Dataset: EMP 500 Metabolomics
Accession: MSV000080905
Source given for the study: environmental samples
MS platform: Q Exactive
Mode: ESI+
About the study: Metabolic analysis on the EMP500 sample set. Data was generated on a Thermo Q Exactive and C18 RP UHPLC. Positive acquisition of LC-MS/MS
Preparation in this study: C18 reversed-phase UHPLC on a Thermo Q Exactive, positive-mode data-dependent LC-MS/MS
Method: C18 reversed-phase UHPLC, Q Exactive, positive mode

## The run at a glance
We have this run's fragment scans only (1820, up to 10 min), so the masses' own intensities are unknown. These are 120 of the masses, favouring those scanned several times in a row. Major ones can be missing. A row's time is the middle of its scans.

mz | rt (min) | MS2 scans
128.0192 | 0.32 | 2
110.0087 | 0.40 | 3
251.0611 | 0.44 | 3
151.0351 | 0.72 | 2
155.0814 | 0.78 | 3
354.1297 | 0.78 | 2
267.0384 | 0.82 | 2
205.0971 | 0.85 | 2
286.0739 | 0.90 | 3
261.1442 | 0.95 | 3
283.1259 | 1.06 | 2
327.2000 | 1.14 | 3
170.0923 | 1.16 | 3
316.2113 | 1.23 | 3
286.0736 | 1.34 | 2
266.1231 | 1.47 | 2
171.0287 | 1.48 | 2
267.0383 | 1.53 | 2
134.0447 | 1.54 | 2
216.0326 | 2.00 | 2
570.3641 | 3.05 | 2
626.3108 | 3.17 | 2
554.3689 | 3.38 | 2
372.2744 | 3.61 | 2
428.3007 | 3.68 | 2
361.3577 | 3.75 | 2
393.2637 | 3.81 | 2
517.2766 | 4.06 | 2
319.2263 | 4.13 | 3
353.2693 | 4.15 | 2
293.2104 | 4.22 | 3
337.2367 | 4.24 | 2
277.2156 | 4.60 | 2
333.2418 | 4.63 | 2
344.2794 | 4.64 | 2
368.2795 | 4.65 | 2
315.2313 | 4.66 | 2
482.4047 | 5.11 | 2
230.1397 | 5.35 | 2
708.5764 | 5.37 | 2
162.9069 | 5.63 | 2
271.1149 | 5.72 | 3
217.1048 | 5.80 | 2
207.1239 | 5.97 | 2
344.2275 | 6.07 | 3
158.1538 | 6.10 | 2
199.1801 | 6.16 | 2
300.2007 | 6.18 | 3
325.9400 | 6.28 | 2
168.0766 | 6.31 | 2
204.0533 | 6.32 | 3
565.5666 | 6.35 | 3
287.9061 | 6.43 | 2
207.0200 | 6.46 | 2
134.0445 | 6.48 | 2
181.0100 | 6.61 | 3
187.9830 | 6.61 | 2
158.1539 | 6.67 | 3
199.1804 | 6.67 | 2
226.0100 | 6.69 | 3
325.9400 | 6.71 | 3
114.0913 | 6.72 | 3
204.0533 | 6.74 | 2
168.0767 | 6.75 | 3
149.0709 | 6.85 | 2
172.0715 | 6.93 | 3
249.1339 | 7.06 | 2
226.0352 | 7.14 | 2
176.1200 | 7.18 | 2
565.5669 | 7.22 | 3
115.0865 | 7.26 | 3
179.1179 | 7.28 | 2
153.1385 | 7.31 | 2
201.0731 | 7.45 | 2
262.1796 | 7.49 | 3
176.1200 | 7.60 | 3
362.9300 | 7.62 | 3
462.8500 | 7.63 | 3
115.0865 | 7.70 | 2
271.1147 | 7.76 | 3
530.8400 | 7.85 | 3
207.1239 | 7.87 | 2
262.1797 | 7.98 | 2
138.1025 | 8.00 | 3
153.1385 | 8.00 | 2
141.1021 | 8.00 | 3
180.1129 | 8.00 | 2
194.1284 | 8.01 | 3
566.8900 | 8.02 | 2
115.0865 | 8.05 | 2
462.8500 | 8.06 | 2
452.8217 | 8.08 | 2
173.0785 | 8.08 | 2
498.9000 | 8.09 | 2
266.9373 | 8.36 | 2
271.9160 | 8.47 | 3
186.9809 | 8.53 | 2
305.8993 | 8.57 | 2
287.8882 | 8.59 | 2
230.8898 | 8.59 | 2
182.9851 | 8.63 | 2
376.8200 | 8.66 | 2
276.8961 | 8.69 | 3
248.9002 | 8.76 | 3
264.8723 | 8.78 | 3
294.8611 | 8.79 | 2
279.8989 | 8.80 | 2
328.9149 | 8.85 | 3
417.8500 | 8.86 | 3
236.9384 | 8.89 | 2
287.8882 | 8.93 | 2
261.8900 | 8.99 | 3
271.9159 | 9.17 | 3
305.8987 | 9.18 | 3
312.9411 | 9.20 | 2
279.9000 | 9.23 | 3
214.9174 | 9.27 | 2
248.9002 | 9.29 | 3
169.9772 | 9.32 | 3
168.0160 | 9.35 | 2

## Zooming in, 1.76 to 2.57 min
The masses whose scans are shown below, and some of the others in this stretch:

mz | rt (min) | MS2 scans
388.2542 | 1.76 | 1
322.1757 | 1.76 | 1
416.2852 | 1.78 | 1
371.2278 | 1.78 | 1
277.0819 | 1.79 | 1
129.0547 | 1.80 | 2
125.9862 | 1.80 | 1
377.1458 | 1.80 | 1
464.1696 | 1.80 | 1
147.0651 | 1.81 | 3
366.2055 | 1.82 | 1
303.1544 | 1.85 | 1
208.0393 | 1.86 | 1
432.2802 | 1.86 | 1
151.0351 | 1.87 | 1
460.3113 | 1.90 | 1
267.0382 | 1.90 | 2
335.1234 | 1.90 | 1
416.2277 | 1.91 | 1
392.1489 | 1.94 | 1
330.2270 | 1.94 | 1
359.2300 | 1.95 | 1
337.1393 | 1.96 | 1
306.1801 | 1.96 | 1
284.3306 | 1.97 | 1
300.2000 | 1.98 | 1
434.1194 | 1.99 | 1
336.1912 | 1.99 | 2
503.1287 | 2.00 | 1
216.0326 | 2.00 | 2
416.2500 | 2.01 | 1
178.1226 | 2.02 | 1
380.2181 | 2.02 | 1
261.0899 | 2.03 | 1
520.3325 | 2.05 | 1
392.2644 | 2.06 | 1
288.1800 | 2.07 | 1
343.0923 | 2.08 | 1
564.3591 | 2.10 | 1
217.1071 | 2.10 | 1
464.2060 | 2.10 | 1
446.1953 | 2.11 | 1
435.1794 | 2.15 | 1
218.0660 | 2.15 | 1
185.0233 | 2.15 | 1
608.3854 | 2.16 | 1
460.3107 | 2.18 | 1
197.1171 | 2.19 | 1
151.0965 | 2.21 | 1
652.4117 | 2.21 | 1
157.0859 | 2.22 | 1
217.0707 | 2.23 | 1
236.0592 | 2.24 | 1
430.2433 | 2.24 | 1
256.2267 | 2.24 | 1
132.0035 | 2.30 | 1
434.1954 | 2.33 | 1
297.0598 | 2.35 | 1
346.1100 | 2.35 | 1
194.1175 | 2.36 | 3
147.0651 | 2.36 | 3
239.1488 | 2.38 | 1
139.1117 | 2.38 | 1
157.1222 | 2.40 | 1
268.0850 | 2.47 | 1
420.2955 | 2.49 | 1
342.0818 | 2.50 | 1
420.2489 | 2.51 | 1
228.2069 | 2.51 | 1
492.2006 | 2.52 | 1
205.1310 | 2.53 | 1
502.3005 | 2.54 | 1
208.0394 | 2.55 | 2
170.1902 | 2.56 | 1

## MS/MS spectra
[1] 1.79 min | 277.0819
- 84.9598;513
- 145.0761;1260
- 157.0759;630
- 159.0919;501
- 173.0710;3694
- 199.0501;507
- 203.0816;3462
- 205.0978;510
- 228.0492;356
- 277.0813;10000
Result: C13H13N2O5+; most likely C13H12N2O5 as [M+H]+. No structure assigned. (p = 0.70).
Ranked candidates for C13H12N2O5 [M+H]+: 3-formyl-2-imidazo[1,2-a]pyridin-3-ylpentanedioic acid, O=CC(CC(=O)O)C(C(=O)O)c1cnc2ccccn12: 0.34; 2-[(4-methyl-3-oxoquinoxalin-2-yl)methyl]propanedioic acid, Cn1c(=O)c(CC(C(=O)O)C(=O)O)nc2ccccc21: 0.05; none of these: 0.61
Peaks: 277.0813 C13H13N2O5+ (precursor); 205.0978 C11H13N2O2+ (loss of C2O3); 203.0816 C11H11N2O2+ (loss of C2H2O3); 199.0501 C11H7N2O2+ (loss of C2H6O3); 173.0710 C10H9N2O+ (loss of C3H4O4); 159.0919 C10H11N2+ (loss of C3H2O5); 157.0759 C10H9N2+ (loss of C3H4O5); 145.0761 C9H9N2+ (loss of C4H4O5)

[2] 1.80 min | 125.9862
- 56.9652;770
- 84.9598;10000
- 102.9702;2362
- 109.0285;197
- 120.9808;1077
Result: Likely calcium adduct ion: CaC3H4NO2+. (p = 0.65)

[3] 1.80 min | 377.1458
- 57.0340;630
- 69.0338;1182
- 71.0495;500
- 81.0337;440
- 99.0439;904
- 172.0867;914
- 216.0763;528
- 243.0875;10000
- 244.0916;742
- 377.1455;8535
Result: Level 2: Riboflavin | C17H20N4O6 | [M+H]+ | Cc1cc2nc3c(O)nc(=O)nc-3n(CC(O)C(O)C(O)CO)c2cc1C Isomers are not excluded. (Pteridines and derivatives).
Peaks: 377.1455 C17H21N4O6+ (precursor); 216.0763 C11H10N3O2+ (loss of C6H11NO4); 172.0867 C10H10N3+; 99.0439 C5H7O2+; 81.0337 C5H5O+; 71.0495 C4H7O+; 69.0338 C4H5O+; 57.0340 C3H5O+

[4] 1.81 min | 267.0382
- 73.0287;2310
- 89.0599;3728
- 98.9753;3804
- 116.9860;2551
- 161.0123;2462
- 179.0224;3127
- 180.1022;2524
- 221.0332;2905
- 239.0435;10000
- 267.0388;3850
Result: Reads as metal adduct ion. (p = 0.75)

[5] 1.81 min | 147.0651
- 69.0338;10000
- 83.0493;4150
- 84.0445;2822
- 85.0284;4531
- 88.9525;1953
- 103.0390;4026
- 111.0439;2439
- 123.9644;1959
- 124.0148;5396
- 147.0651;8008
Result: The ion is C6H11O4+. (p = 1.00).
Peaks: 147.0651 C6H11O4+ (precursor); 111.0439 C6H7O2+ (loss of 2 H2O); 103.0390 C4H7O3+ (loss of C2H4O); 85.0284 C4H5O2+ (loss of C2H6O2); 83.0493 C5H7O+ (loss of CH2O2 + H2O); 69.0338 C4H5O+ (loss of C2H6O3)

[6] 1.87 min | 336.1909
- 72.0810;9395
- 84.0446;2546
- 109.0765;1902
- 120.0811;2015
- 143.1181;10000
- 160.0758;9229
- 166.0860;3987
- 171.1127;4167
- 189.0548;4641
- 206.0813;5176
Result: C17H26N3O4+; most likely C17H25N3O4 as [M+H]+. No structure assigned. (p = 0.87).
Ranked candidates for C17H25N3O4 [M+H]+: Ala-Val-Phe, CC(N)C(=O)NC(C(=O)NC(Cc1ccccc1)C(=O)O)C(C)C: 0.34; Val-Ala-Phe, CC(NC(=O)C(N)C(C)C)C(=O)NC(Cc1ccccc1)C(=O)O: 0.13; Gly-Leu-Phe, CC(C)CC(NC(=O)CN)C(=O)NC(Cc1ccccc1)C(=O)O: 0.07; CCCC(N)C(=O)NC(C)C(=O)NC(Cc1ccccc1)C(=O)O (in silico): 0.04; none of these: 0.42
Peaks: 206.0813 C11H12NO3+ (loss of C6H14N2O); 189.0548 C11H9O3+ (loss of C6H17N3O); 171.1127 C8H15N2O2+ (loss of C9H11NO2); 166.0860 C9H12NO2+ (loss of C8H14N2O2); 160.0758 C10H10NO+ (loss of C7H16N2O3); 143.1181 C7H15N2O+ (loss of C10H11NO3); 120.0811 C8H10N+; 109.0765 C6H9N2+; 84.0446 C4H6NO+; 72.0810 C4H10N+

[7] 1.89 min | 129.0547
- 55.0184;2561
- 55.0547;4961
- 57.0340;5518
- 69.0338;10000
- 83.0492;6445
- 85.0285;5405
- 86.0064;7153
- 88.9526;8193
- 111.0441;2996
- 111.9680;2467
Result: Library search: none. No formula scored well. Precursor loses H2O to 111.0441, CH2O2 to 83.0492, C2H4O2 to 69.0338, C2H2O3 to 55.0547. Fragments with one fitting formula: 111.0441 C6H7O2+, 85.0285 C4H5O2+, 83.0492 C5H7O+, 69.0338 C4H5O+, 57.0340 C3H5O+, 55.0547 C4H7+, 55.0184 C3H3O+.

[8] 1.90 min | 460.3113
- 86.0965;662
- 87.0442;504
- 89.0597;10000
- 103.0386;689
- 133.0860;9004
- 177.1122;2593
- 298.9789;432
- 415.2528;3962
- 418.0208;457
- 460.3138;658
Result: Tentatively PEG-10EO, CCOCCOCCOCCOCCOCCOCCOCCOCCOCCO (C20H42O10, [M+NH4]+). (p = 0.54). Likely class: Organooxygen compounds.
Ranked candidates for C20H42O10 [M+NH4]+: PEG-10EO, CCOCCOCCOCCOCCOCCOCCOCCOCCOCCO: 0.54; none of these: 0.46
Peaks: 460.3138 C20H46NO10+ (precursor); 415.2528 C18H39O10+ (loss of C2H7N); 177.1122 C8H17O4+; 133.0860 C6H13O3+; 103.0386 C4H7O3+; 89.0597 C4H9O2+; 87.0442 C4H7O2+

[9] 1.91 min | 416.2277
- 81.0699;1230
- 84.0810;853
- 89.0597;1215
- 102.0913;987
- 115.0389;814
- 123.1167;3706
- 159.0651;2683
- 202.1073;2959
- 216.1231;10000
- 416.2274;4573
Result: C20H34NO8+; most likely C20H33NO8 as [M+H]+. No structure assigned. (p = 0.96).
Peaks: 416.2274 C20H34NO8+ (precursor); 216.1231 C10H18NO4+; 202.1073 C9H16NO4+; 159.0651 C7H11O4+; 123.1167 C9H15+; 115.0389 C5H7O3+; 102.0913 C5H12NO+; 89.0597 C4H9O2+; 84.0810 C5H10N+; 81.0699 C6H9+

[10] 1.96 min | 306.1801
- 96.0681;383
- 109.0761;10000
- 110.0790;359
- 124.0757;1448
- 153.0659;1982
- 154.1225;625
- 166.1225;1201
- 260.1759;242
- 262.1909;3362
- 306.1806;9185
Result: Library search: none. Candidate ion formulas, none certain: C16H24N3O3+, score 0.81. If right, neutral C16H23N3O3, [M+H]+. Under C16H24N3O3+: fragments: 262.1909 C15H24N3O+, 166.1225 C10H16NO+, 154.1225 C9H16NO+, 153.0659 C7H9N2O2+, 124.0757 C7H10NO+, 109.0761 C6H9N2+. Precursor loses CO2 to 262.1909.

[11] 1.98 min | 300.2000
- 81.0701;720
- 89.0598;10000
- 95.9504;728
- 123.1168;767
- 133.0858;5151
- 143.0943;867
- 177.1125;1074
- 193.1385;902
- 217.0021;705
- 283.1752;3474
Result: C12H26O7, seen as [M+NH4]+; assigned to Hexaethylene glycol, OCCOCCOCCOCCOCCOCCO. (p = 0.91). Likely class: Organooxygen compounds.
Ranked candidates for C12H26O7 [M+NH4]+: Hexaethylene glycol, OCCOCCOCCOCCOCCOCCO: 0.91; none of these: 0.09
Peaks: 283.1752 C12H27O7+ (loss of NH3); 133.0858 C6H13O3+; 123.1168 C9H15+; 89.0598 C4H9O2+; 81.0701 C6H9+

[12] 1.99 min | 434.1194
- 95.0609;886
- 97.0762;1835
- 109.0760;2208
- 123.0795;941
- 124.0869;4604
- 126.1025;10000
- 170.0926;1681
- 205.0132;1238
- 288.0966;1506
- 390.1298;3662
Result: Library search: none. Candidate ion formulas, none certain: C19H20N3O9+, score 0.55. If right, neutral C19H19N3O9, [M+H]+. Under C19H20N3O9+: assigned ions: 390.1298 C18H20N3O7+, 288.0966 C14H14N3O4+, 170.0926 C7H12N3O2+, 126.1025 C6H12N3+, 124.0869 C6H10N3+, 109.0760 C6H9N2+, 97.0762 C5H9N2+, 95.0609 C5H7N2+. Precursor loses CO2 to 390.1298.

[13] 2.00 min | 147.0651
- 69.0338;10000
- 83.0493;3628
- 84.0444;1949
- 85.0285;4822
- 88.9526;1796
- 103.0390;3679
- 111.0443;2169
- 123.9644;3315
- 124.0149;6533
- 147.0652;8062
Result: The ion is C6H11O4+. Possibly formed in the source. (p = 1.00).
Peaks: 147.0652 C6H11O4+ (precursor); 111.0443 C6H7O2+ (loss of 2 H2O); 103.0390 C4H7O3+ (loss of C2H4O); 85.0285 C4H5O2+ (loss of C2H6O2); 83.0493 C5H7O+ (loss of CH2O2 + H2O); 69.0338 C4H5O+ (loss of C2H6O3)

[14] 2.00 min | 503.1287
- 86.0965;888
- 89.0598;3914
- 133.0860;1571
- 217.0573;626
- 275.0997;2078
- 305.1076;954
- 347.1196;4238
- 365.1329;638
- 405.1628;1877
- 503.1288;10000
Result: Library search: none. No formula scored well. Fragments with one fitting formula: 133.0860 C6H13O3+, 89.0598 C4H9O2+, 86.0965 C5H12N+. Possible markers: 133.0860 (polyethylene glycol unit), 89.0598 (polyethylene glycol unit), 86.0965 (leucine or isoleucine immonium).

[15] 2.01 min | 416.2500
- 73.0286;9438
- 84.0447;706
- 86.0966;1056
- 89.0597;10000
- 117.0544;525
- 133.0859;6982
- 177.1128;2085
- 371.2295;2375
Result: C17H38NO10+; most likely C17H34O10 as [M+NH4]+. No structure assigned. (p = 0.90). Likely class: Carboxylic acids and derivatives.
Ranked candidates for C17H34O10 [M+NH4]+: O=COCCOCCOCCOCCOCCOCCOCCOCCO (in silico): 0.21; none of these: 0.79
Peaks: 371.2295 C16H35O9+ (loss of CH3NO); 177.1128 C8H17O4+; 133.0859 C6H13O3+; 117.0544 C5H9O3+; 89.0597 C4H9O2+; 73.0286 C3H5O2+

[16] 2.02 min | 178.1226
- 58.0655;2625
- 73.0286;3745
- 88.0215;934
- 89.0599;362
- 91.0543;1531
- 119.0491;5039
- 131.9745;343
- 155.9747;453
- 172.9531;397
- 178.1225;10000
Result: The ion is C11H16NO+. (p = 1.00).
Ranked candidates for C11H16NO [M]+: trimethyl(phenacyl)azanium, C[N+](C)(C)CC(=O)c1ccccc1: 0.40; (2-formylphenyl)methyl-trimethylazanium, C[N+](C)(C)Cc1ccccc1C=O: 0.14; (3-formylphenyl)methyl-trimethylazanium, C[N+](C)(C)Cc1cccc(C=O)c1: 0.10; (4-formylphenyl)methyl-trimethylazanium, C[N+](C)(C)Cc1ccc(C=O)cc1: 0.03; none of these: 0.33
Peaks: 178.1225 C11H16NO+ (precursor); 119.0491 C8H7O+ (loss of C3H9N); 91.0543 C7H7+ (loss of C4H9NO); 58.0655 C3H8N+ (loss of C8H8O)

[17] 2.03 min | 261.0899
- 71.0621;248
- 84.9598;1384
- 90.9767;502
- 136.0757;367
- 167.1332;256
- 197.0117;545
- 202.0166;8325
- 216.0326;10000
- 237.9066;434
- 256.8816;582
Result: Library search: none. Candidate ion formulas, none certain: C13H14ClN4+, score 0.67; C10H17N2O4S+, score 0.20. If right, neutral C13H13ClN4, [M+H]+. Under C13H14ClN4+: assigned product ions: 216.0326 C11H7ClN3+, 202.0166 C10H5ClN3+. Precursor loses C2H7N to 216.0326, C3H9N to 202.0166.

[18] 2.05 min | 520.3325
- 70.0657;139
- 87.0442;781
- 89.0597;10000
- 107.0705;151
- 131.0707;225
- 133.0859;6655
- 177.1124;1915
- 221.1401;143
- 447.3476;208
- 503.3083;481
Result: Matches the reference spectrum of undecaethylene glycol. Formula C22H46O12, ion [M+NH4]+, structure OCCOCCOCCOCCOCCOCCOCCOCCOCCOCCOCCO. Compound class: Organooxygen compounds.
Peaks: 503.3083 C22H47O12+ (loss of NH3); 177.1124 C8H17O4+; 133.0859 C6H13O3+; 131.0707 C6H11O3+; 89.0597 C4H9O2+; 87.0442 C4H7O2+

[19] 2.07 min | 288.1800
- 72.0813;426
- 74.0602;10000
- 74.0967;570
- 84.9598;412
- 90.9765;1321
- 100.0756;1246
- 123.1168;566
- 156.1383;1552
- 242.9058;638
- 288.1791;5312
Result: C14H26NO5+; most likely C14H25NO5 as [M+H]+. No structure assigned. (p = 0.97).
Ranked candidates for C14H25NO5 [M+H]+: COC(=O)CCC(=O)OC1CC(C)(C)N(O)C(C)(C)C1: 0.16; CC1(C)CC(OC(=O)CCCC(=O)O)CC(C)(C)N1O (in silico): 0.11; CC(CC(=O)O)C(=O)OC1CC(C)(C)N(O)C(C)(C)C1: 0.04; none of these: 0.69
Peaks: 288.1791 C14H26NO5+ (precursor); 156.1383 C9H18NO+ (loss of C5H8O4); 123.1168 C9H15+ (loss of C5H11NO5); 100.0756 C5H10NO+ (loss of C9H16O4); 74.0967 C4H12N+; 74.0602 C3H8NO+; 72.0813 C4H10N+

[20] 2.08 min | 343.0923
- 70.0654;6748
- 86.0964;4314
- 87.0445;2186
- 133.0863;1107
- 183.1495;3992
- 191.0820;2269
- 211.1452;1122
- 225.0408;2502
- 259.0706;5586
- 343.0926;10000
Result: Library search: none. No formula scored well. Fragments with one fitting formula: 133.0863 C6H13O3+, 87.0445 C4H7O2+, 86.0964 C5H12N+, 70.0654 C4H8N+. Possible markers: 133.0863 (polyethylene glycol unit), 86.0964 (leucine or isoleucine immonium), 70.0654 (proline immonium).

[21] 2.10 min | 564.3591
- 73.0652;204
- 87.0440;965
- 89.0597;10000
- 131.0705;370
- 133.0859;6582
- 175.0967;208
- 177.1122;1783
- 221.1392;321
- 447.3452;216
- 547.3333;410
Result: Neutral formula C24H50O13 ([M+NH4]+); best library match dodecaethylene glycol, SMILES O(CCOCCO)CCOCCOCCOCCOCCOCCOCCOCCOCCOCCO. Belongs to Organooxygen compounds.
Peaks: 547.3333 C24H51O13+ (loss of NH3); 221.1392 C10H21O5+; 177.1122 C8H17O4+; 175.0967 C8H15O4+; 133.0859 C6H13O3+; 131.0705 C6H11O3+; 89.0597 C4H9O2+; 87.0440 C4H7O2+; 73.0652 C4H9O+

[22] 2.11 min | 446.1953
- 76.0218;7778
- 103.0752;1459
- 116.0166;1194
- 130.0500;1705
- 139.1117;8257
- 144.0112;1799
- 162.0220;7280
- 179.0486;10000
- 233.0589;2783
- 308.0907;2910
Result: C19H32N3O7S+; most likely C19H31N3O7S as [M+H]+. No structure assigned. (p = 0.82). Likely class: Carboxylic acids and derivatives.
Ranked candidates: GSHNA, CCCCCC1OC(O)CC1SCC(NC(=O)CCC(N)C(=O)O)C(=O)NCC(=O)O as [M+H-H2O]+: 0.06; CCCCC=CC(CC=O)SCC(NC(=O)CCC(N)C(=O)O)C(=O)NCC(=O)O as [M+H]+: 0.04; 4-hydroxynonenal glutathione, CCCCCC(O)C(CC=O)SCC(NC(=O)CCC(N)C(=O)O)C(=O)NCC(=O)O as [M+H-H2O]+: 0.03; none of these: 0.87
Peaks: 308.0907 C10H18N3O6S+ (loss of C9H14O); 162.0220 C5H8NO3S+; 144.0112 C5H6NO2S+; 139.1117 C9H15O+; 130.0500 C5H8NO3+; 116.0166 C4H6NOS+; 103.0752 C5H11O2+; 76.0218 C2H6NS+

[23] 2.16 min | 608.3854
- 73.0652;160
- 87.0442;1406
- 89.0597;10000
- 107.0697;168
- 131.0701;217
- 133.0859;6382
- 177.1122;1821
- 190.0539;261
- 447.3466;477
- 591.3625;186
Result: Level 3: C26H54O14 | [M+NH4]+ | HO-PEG13-OH or isomer | OCCOCCOCCOCCOCCOCCOCCOCCOCCOCCOCCOCCOCCO.
Peaks: 177.1122 C8H17O4+; 133.0859 C6H13O3+; 89.0597 C4H9O2+; 87.0442 C4H7O2+; 73.0652 C4H9O+

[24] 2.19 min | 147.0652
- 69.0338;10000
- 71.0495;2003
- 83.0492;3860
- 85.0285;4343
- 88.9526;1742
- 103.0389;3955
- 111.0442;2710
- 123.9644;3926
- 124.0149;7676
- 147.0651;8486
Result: The ion is C6H11O4+. (p = 1.00).
Ranked candidates: Isosorbide, OC1COC2C(O)COC12 as [M+H]+: 0.21; 1,5-anhydro-glucitol, OCC1OCC(O)C(O)C1O as [M+H-H2O]+: 0.08; Arabino-2-deoxyhexose, OCC1OC(O)CC(O)C1O as [M+H-H2O]+: 0.07; 2-[(1R)-1,2-dihydroxyethyl]oxolane-3,4-diol, OCC(O)C1OCC(O)C1O as [M+H-H2O]+: 0.05; 5-[(1R)-1,2-dihydroxyethyl]oxolane-2,4-diol, OCC(O)C1OC(O)CC1O as [M+H-H2O]+: 0.03; none of these: 0.56
Peaks: 147.0651 C6H11O4+ (precursor); 111.0442 C6H7O2+ (loss of 2 H2O); 103.0389 C4H7O3+ (loss of C2H4O); 85.0285 C4H5O2+ (loss of C2H6O2); 83.0492 C5H7O+ (loss of CH2O2 + H2O); 71.0495 C4H7O+ (loss of C2H4O3); 69.0338 C4H5O+ (loss of C2H6O3)

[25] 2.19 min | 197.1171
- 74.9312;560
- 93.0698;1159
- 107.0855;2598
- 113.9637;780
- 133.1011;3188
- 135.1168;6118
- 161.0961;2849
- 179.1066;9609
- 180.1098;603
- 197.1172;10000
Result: Level 2: Loliolide | C11H16O3 | [M+H]+ | CC1(C)CC(O)CC2(C)OC(=O)C=C12. Compound class: Benzofurans.
Peaks: 197.1172 C11H17O3+ (precursor); 179.1066 C11H15O2+ (loss of H2O); 161.0961 C11H13O+ (loss of 2 H2O); 135.1168 C10H15+ (loss of CH2O3); 133.1011 C10H13+ (loss of CH2O2 + H2O); 107.0855 C8H11+ (loss of C3H6O3); 93.0698 C7H9+ (loss of C4H8O3)

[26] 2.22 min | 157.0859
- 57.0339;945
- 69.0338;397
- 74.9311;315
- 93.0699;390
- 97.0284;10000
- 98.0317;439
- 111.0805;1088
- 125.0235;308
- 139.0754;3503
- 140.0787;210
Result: The ion is C8H13O3+. (p = 1.00).
Peaks: 139.0754 C8H11O2+ (loss of H2O); 111.0805 C7H11O+ (loss of CH2O2); 97.0284 C5H5O2+ (loss of C3H8O); 57.0339 C3H5O+ (loss of C5H8O2)

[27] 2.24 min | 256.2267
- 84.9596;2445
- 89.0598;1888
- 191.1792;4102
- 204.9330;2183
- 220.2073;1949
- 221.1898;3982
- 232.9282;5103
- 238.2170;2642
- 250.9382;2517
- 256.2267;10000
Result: Ion formula probably C15H30NO2+.

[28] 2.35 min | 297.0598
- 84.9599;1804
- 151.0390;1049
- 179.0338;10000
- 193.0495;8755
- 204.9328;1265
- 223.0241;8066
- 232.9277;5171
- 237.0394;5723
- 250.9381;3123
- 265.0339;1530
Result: Ion formula probably C13H13O8+. (p = 0.58).
Peaks: 265.0339 C12H9O7+ (loss of CH4O); 237.0394 C11H9O6+ (loss of C2H4O2); 223.0241 C10H7O6+ (loss of C3H6O2); 193.0495 C10H9O4+ (loss of C3H4O4); 179.0338 C9H7O4+ (loss of C4H6O4); 151.0390 C8H7O3+ (loss of C5H6O5)

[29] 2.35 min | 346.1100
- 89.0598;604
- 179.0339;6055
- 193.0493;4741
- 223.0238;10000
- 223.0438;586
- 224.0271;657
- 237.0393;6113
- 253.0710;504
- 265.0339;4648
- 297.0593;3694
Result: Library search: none. Candidate ion formulas, none certain: C12H21NNaO9+, score 0.51. If right, neutral C12H21NO9, [M+Na]+. Under C12H21NNaO9+: assigned ions: 253.0710 C12H13O6+, 237.0393 C11H9O6+, 223.0438 C7H11O8+, 223.0238 C10H7O6+, 193.0493 C10H9O4+, 179.0339 C9H7O4+, 89.0598 C4H9O2+.

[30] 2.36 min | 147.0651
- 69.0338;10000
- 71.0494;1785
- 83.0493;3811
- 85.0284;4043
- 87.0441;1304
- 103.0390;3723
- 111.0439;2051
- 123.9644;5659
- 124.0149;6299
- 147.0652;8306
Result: The ion is C6H11O4+. Possibly formed in the source. (p = 1.00).
Peaks: 147.0652 C6H11O4+ (precursor); 111.0439 C6H7O2+ (loss of 2 H2O); 103.0390 C4H7O3+ (loss of C2H4O); 87.0441 C4H7O2+ (loss of C2H4O2); 85.0284 C4H5O2+ (loss of C2H6O2); 83.0493 C5H7O+ (loss of CH2O2 + H2O); 71.0494 C4H7O+ (loss of C2H4O3); 69.0338 C4H5O+ (loss of C2H6O3)

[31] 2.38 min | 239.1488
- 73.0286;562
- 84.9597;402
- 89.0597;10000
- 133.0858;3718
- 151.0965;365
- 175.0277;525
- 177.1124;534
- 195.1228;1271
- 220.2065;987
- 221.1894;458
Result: The ion is C10H23O6+. (p = 1.00). Likely class: Organooxygen compounds. Possibly formed in the source.
Peaks: 195.1228 C8H19O5+ (loss of C2H4O); 177.1124 C8H17O4+ (loss of C2H6O2); 133.0858 C6H13O3+ (loss of C4H10O3); 89.0597 C4H9O2+ (loss of C6H14O4); 73.0286 C3H5O2+

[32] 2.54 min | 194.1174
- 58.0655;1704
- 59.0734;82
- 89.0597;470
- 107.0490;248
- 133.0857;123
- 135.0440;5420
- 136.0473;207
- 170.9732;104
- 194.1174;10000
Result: C11H16NO2+; most likely C11H16NO2 as [M]+. No structure assigned. (p = 0.88).
Ranked candidates for C11H16NO2 [M]+: (4-carboxyphenyl)methyl-trimethylazanium, C[N+](C)(C)Cc1ccc(C(=O)O)cc1: 0.57; (3-carboxyphenyl)methyl-trimethylazanium, C[N+](C)(C)Cc1cccc(C(=O)O)c1: 0.06; none of these: 0.37
Peaks: 194.1174 C11H16NO2+ (precursor); 135.0440 C8H7O2+ (loss of C3H9N); 107.0490 C7H7O+ (loss of C4H9NO); 58.0655 C3H8N+ (loss of C8H8O2)

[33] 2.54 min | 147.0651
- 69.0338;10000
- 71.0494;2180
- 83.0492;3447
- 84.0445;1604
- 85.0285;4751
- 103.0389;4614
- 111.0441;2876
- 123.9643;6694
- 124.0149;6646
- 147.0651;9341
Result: The ion is C6H11O4+. (p = 1.00).
Ranked candidates: Isosorbide, OC1COC2C(O)COC12 as [M+H]+: 0.21; 1,5-anhydro-glucitol, OCC1OCC(O)C(O)C1O as [M+H-H2O]+: 0.08; Arabino-2-deoxyhexose, OCC1OC(O)CC(O)C1O as [M+H-H2O]+: 0.07; 2-[(1R)-1,2-dihydroxyethyl]oxolane-3,4-diol, OCC(O)C1OCC(O)C1O as [M+H-H2O]+: 0.05; 5-[(1R)-1,2-dihydroxyethyl]oxolane-2,4-diol, OCC(O)C1OC(O)CC1O as [M+H-H2O]+: 0.03; none of these: 0.56
Peaks: 147.0651 C6H11O4+ (precursor); 111.0441 C6H7O2+ (loss of 2 H2O); 103.0389 C4H7O3+ (loss of C2H4O); 85.0285 C4H5O2+ (loss of C2H6O2); 83.0492 C5H7O+ (loss of CH2O2 + H2O); 71.0494 C4H7O+ (loss of C2H4O3); 69.0338 C4H5O+ (loss of C2H6O3)

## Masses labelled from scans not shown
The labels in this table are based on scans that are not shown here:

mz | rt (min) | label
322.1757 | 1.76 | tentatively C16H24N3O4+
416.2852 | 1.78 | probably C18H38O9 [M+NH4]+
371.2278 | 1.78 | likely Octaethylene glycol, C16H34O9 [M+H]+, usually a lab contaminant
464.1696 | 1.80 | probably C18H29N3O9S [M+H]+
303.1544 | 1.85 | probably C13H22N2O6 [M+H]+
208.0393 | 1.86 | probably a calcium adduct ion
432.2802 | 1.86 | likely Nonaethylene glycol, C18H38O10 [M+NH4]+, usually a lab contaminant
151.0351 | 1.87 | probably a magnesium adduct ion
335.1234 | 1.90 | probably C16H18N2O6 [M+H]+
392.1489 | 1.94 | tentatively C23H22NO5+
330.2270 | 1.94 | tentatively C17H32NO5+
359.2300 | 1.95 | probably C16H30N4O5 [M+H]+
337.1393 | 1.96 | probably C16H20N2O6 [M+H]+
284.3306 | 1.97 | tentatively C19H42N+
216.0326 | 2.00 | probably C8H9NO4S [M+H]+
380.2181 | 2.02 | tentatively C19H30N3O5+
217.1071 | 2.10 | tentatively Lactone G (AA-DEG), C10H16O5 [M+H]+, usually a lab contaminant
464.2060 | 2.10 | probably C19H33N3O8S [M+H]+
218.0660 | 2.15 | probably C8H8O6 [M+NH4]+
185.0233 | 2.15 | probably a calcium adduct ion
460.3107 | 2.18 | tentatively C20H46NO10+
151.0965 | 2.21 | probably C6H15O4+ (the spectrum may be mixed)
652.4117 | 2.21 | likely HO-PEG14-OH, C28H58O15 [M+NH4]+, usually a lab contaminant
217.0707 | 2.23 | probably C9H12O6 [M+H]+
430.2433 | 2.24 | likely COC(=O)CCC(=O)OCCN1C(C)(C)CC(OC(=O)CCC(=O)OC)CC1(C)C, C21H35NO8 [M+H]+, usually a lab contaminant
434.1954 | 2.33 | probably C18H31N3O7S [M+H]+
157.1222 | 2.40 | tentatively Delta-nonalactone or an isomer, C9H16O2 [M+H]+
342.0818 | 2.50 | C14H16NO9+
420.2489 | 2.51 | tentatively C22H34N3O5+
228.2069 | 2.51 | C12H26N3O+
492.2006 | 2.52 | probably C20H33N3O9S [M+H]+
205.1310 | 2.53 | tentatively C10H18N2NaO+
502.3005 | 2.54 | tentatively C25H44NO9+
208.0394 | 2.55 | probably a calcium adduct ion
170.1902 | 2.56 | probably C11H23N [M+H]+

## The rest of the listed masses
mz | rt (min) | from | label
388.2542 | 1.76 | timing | probably [M+NH4]+ of the molecule that gives 371.2278 (likely Octaethylene glycol), usually a lab contaminant
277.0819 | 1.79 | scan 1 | probably C13H12N2O5 [M+H]+
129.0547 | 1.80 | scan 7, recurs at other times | unknown (perhaps background, or a peak's tail)
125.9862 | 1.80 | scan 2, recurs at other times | probably a calcium adduct ion (perhaps background, or a peak's tail)
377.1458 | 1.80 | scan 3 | putatively Riboflavin, C17H20N4O6 [M+H]+
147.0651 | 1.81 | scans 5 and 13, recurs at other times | C6H11O4+ (perhaps background, or a peak's tail)
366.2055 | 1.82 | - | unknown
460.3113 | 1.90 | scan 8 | tentatively PEG-10EO, C20H42O10 [M+NH4]+, usually a lab contaminant
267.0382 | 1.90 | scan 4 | probably a metal adduct ion
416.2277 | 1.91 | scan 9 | probably C20H33NO8 [M+H]+
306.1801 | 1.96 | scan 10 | unknown
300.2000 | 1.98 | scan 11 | Hexaethylene glycol, C12H26O7 [M+NH4]+, usually a lab contaminant
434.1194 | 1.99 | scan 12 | unknown
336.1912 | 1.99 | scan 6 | probably C17H25N3O4 [M+H]+
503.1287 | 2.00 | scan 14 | unknown
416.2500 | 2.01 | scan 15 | probably C17H34O10 [M+NH4]+
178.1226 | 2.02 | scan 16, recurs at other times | C11H16NO+ (perhaps background, or a peak's tail)
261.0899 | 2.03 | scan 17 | unknown
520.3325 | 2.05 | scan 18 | putatively undecaethylene glycol, C22H46O12 [M+NH4]+, usually a lab contaminant
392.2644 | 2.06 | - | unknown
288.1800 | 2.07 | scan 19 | probably C14H25NO5 [M+H]+
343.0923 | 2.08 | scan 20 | unknown
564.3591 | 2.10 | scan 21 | putatively dodecaethylene glycol, C24H50O13 [M+NH4]+, usually a lab contaminant
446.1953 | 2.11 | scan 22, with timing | probably [M+H-H2O]+ of the molecule that gives 464.2060 (C19H33N3O8S)
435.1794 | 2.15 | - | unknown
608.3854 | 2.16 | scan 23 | tentatively HO-PEG13-OH or an isomer, C26H54O14 [M+NH4]+, usually a lab contaminant
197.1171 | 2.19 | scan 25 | putatively Loliolide, C11H16O3 [M+H]+
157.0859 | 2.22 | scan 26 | C8H13O3+
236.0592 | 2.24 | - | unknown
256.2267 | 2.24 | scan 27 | tentatively C15H30NO2+
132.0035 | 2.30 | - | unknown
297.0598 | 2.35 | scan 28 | tentatively C13H13O8+
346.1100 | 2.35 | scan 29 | unknown
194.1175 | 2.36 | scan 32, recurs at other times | probably C11H16NO2 [M]+ (perhaps background, or a peak's tail)
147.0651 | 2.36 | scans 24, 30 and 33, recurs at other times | C6H11O4+ (perhaps background, or a peak's tail)
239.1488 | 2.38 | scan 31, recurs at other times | C10H23O6+ (perhaps background, or a peak's tail)
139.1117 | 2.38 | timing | probably [M+H-H2O]+ of the molecule that gives 157.1222 (tentatively Delta-nonalactone or an isomer)
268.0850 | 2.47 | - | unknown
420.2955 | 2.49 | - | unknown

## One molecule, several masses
- At 1.78 min, 2 masses probably come from one molecule, likely Octaethylene glycol (C16H34O9), usually a lab contaminant: 371.2278 [M+H]+ and 388.2542 [M+NH4]+.
- At 2.10 min, 2 masses probably come from one molecule, C19H33N3O8S: 464.2060 [M+H]+ and 446.1953 [M+H-H2O]+.
- At 2.40 min, 2 masses probably come from one molecule, tentatively Delta-nonalactone or an isomer (C9H16O2): 157.1222 [M+H]+ and 139.1117 [M+H-H2O]+.